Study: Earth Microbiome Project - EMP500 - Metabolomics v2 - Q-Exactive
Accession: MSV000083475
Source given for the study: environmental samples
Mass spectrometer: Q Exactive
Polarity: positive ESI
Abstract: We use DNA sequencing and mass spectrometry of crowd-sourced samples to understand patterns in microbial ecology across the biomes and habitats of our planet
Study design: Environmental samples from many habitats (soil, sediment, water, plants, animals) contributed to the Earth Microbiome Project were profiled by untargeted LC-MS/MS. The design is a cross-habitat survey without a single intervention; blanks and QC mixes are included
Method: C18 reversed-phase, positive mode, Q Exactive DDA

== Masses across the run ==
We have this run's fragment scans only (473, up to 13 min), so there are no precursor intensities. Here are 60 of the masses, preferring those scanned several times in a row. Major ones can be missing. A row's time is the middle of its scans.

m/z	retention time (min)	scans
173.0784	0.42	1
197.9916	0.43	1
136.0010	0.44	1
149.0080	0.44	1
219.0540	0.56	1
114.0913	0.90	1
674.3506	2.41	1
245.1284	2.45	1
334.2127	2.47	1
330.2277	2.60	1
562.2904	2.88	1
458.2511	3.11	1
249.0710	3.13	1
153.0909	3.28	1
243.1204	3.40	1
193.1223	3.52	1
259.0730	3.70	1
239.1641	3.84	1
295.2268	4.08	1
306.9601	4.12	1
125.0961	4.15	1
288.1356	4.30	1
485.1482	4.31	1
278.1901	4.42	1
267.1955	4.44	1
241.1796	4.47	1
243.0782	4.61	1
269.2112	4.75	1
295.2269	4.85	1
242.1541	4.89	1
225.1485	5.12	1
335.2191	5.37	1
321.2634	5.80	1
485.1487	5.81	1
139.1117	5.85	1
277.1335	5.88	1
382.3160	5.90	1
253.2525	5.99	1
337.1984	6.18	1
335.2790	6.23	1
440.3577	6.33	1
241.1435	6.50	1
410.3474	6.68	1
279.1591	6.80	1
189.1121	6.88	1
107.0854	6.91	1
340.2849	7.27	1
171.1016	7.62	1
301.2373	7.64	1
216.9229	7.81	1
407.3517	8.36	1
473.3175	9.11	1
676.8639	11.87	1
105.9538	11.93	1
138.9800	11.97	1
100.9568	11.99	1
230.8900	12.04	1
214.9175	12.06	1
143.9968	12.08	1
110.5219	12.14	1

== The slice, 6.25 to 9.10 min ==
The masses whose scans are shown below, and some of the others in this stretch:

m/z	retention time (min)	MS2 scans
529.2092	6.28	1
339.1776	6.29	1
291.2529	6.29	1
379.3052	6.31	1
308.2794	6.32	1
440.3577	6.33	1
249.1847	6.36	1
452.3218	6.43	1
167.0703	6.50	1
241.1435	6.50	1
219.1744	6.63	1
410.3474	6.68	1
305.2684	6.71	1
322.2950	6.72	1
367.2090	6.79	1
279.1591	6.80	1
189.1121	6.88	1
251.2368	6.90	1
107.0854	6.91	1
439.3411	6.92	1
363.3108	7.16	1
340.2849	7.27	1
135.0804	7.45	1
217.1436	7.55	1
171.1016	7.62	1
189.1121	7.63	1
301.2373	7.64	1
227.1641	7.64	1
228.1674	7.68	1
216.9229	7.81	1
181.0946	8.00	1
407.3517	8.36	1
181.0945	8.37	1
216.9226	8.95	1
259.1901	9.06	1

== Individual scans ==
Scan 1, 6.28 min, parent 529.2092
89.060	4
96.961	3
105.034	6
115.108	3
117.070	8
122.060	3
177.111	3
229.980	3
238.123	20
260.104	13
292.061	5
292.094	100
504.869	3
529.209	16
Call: Putatively Asperphenamate (C32H30N2O4, [M+Na]+): c1cccc(C(=O)NC(Cc2ccccc2)C(=O)OCC(Cc2ccccc2)NC(=O)c2ccccc2)c1. (Organic acids and derivatives > Carboxylic acids and derivatives).
Peaks: 529.209 C32H30N2NaO4+ (precursor); 292.094 C16H15NNaO3+; 260.104 C16H15NNaO+; 238.123 C16H16NO+ (piece *CC(Cc1ccccc1)NC(=O)c1ccccc1); 122.060 C7H8NO+ (piece *NC(=O)c1ccccc1); 117.070 C9H9+; 105.034 C7H5O+ benzoyl

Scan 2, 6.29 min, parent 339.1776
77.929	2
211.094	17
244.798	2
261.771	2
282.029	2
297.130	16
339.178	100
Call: Composition C16H28NaO6+; not identified further. Confidence 0.92.
Peaks: 339.178 C16H28NaO6+ (precursor); 297.130 C13H22NaO6+ loss of C3H6; 211.094 C9H16NaO4+

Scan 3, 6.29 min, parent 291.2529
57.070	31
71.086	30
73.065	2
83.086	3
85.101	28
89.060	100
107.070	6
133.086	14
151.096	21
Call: Tentatively 2-[2-(2-decoxyethoxy)ethoxy]ethanol, CCCCCCCCCCOCCOCCOCCO or a related isomer (C16H34O4, [M+H]+). Confidence 0.54. Class: Organooxygen compounds.
Peaks: 151.096 C6H15O4+; 107.070 C4H11O3+; 85.101 C6H13+; 71.086 C5H11+; 57.070 C4H9+

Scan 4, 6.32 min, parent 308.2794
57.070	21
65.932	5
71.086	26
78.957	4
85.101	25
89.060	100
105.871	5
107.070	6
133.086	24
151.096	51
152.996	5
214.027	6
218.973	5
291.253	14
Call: Appears at about the same time as scan 3, and together they fit one molecule, C16H34O4, as [M+H]+ there and [M+NH4]+ here. The ion is then C16H38NO4+.
Candidates for C16H34O4 [M+NH4]+, with the chance of each: 0.49 2-[2-(2-decoxyethoxy)ethoxy]ethanol, CCCCCCCCCCOCCOCCOCCO; 0.14 2-[2-[2-(8-methylnonoxy)ethoxy]ethoxy]ethanol, CC(C)CCCCCCCOCCOCCOCCO; 0.06 2-[2-[2-(3-methylnonoxy)ethoxy]ethoxy]ethanol, CCCCCCC(C)CCOCCOCCOCCO; 0.04 2-[2-[2-(7-methylnonoxy)ethoxy]ethoxy]ethanol, CCC(C)CCCCCCOCCOCCOCCO; 0.27 other
Peaks: 291.253 C16H35O4+ loss of NH3; 151.096 C6H15O4+; 107.070 C4H11O3+; 85.101 C6H13+; 71.086 C5H11+; 57.070 C4H9+

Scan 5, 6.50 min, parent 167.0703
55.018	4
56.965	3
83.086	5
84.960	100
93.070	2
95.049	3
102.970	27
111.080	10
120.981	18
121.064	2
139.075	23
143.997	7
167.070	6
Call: Composition C9H11O3+; not identified further. Much of the strong signal is not assigned to this ion.

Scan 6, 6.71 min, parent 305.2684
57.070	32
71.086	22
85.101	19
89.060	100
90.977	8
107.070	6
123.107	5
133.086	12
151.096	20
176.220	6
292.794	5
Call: Likely 2-[2-(2-undecoxyethoxy)ethoxy]ethanol, CCCCCCCCCCCOCCOCCOCCO or a close isomer (C17H36O4, [M+H]+). Confidence 0.70.
Peaks: 151.096 C6H15O4+; 107.070 C4H11O3+; 85.101 C6H13+; 71.086 C5H11+; 57.070 C4H9+

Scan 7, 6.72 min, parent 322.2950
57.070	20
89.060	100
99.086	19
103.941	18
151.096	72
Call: Appears at about the same time as scan 6, and together they fit one molecule, C17H36O4, as [M+H]+ there and [M+NH4]+ here. The ion is then C17H40NO4+.
Candidates for C17H36O4 [M+NH4]+, with the chance of each: 0.42 2-[2-(2-undecoxyethoxy)ethoxy]ethanol, CCCCCCCCCCCOCCOCCOCCO; 0.58 other
Peaks: 151.096 C6H15O4+; 57.070 C4H9+

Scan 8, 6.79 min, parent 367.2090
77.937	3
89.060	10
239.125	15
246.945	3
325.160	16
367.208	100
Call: Best ion formula, uncertain: C18H32NaO6+. Confidence 0.59.
Peaks: 367.208 C18H32NaO6+ (precursor); 239.125 C11H20NaO4+; 89.060 C4H9O2+

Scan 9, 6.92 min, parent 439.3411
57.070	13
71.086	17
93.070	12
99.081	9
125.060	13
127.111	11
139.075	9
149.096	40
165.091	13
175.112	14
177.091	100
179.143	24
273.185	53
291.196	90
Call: Candidate ion formulas, none certain: C26H47O5+, score 0.51. If right, neutral C26H46O5, [M+H]+. If C26H47O5+: assigned product ions: 179.143 C12H19O+, 177.091 C11H13O2+, 175.112 C12H15O+, 165.091 C10H13O2+, 149.096 C10H13O+, 139.075 C8H11O2+, 127.111 C8H15O+, 125.060 C7H9O2+, 99.081 C6H11O+, 93.070 C7H9+, 71.086 C5H11+, 57.070 C4H9+. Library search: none.

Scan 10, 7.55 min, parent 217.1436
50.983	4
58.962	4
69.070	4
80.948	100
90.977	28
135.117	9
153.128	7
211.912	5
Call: Best ion formula, uncertain: C11H21O4+. Another ion of the same compound would help confirm this. Much of the strong signal is not assigned to this ion.

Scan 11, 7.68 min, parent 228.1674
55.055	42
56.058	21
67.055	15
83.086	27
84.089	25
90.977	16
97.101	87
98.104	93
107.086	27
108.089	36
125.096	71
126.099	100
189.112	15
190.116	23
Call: Composition C13H23O3+; not identified further. The selected precursor is its M+1 isotope peak.

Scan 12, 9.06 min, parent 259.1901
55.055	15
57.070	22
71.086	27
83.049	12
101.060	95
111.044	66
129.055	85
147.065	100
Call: Likely Mono(2-ethylhexyl) adipate, CCCCC(CC)COC(=O)CCCCC(=O)O or a close isomer (C14H26O4, [M+H]+). Confidence 0.83. Class: Fatty Acyls.
Candidates for C14H26O4 [M+H]+, with the chance of each: 0.40 Mono(2-ethylhexyl) adipate, CCCCC(CC)COC(=O)CCCCC(=O)O; 0.04 Diisobutyl adipate, CC(C)COC(=O)CCCCC(=O)OCC(C)C; 0.56 other
Peaks: 147.065 C6H11O4+; 129.055 C6H9O3+; 111.044 C6H7O2+; 101.060 C5H9O2+; 83.049 C5H7O+; 71.086 C5H11+; 57.070 C4H9+; 55.055 C4H7+

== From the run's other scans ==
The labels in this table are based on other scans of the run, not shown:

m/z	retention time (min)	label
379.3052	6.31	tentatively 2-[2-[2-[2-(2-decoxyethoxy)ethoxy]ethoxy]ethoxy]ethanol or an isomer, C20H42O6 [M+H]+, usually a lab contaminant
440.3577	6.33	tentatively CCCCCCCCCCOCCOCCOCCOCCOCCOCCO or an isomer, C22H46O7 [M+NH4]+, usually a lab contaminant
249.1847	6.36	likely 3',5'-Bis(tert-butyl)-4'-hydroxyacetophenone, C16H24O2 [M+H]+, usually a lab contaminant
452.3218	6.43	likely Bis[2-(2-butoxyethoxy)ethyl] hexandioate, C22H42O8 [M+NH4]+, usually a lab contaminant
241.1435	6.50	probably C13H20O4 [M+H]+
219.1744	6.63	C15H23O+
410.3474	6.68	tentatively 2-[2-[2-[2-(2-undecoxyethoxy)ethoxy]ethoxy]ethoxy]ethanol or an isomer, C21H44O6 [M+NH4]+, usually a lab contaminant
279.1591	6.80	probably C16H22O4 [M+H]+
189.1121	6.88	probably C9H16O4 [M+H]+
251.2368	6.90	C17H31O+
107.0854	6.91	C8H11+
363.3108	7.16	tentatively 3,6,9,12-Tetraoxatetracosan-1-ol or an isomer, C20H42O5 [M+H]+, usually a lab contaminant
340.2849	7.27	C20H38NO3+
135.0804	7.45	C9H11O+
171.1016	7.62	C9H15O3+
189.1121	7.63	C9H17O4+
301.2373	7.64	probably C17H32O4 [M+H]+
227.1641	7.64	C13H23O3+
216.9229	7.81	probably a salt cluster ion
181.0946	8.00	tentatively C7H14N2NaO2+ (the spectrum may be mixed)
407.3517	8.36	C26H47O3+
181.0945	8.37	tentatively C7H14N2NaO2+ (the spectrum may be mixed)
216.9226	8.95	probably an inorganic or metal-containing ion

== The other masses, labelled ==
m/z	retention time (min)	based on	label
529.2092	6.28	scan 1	putatively Asperphenamate, C32H30N2O4 [M+Na]+
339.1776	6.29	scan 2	C16H28NaO6+
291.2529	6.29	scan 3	tentatively 2-[2-(2-decoxyethoxy)ethoxy]ethanol or an isomer, C16H34O4 [M+H]+, usually a lab contaminant
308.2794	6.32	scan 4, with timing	probably [M+NH4]+ of the molecule that gives 291.2529 (tentatively 2-[2-(2-decoxyethoxy)ethoxy]ethanol or an isomer), usually a lab contaminant
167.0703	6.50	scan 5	probably C9H11O3+ (the spectrum may be mixed)
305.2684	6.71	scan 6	likely 2-[2-(2-undecoxyethoxy)ethoxy]ethanol or an isomer, C17H36O4 [M+H]+, usually a lab contaminant
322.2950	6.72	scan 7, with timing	probably [M+NH4]+ of the molecule that gives 305.2684 (likely 2-[2-(2-undecoxyethoxy)ethoxy]ethanol or an isomer), usually a lab contaminant
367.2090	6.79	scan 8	tentatively C18H32NaO6+
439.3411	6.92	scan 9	not assigned
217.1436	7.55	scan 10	tentatively C11H21O4+ (the spectrum may be mixed)
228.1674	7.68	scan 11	perhaps an isotope peak of C13H23O3+
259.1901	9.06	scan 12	likely Mono(2-ethylhexyl) adipate or an isomer, C14H26O4 [M+H]+, usually a lab contaminant

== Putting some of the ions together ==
- At 6.29 min, 2 masses probably come from one molecule, tentatively 2-[2-(2-decoxyethoxy)ethoxy]ethanol or an isomer (C16H34O4), usually a lab contaminant: 291.2529 [M+H]+ and 308.2794 [M+NH4]+.
- At 6.71 min, 2 masses probably come from one molecule, likely 2-[2-(2-undecoxyethoxy)ethoxy]ethanol or an isomer (C17H36O4), usually a lab contaminant: 305.2684 [M+H]+ and 322.2950 [M+NH4]+.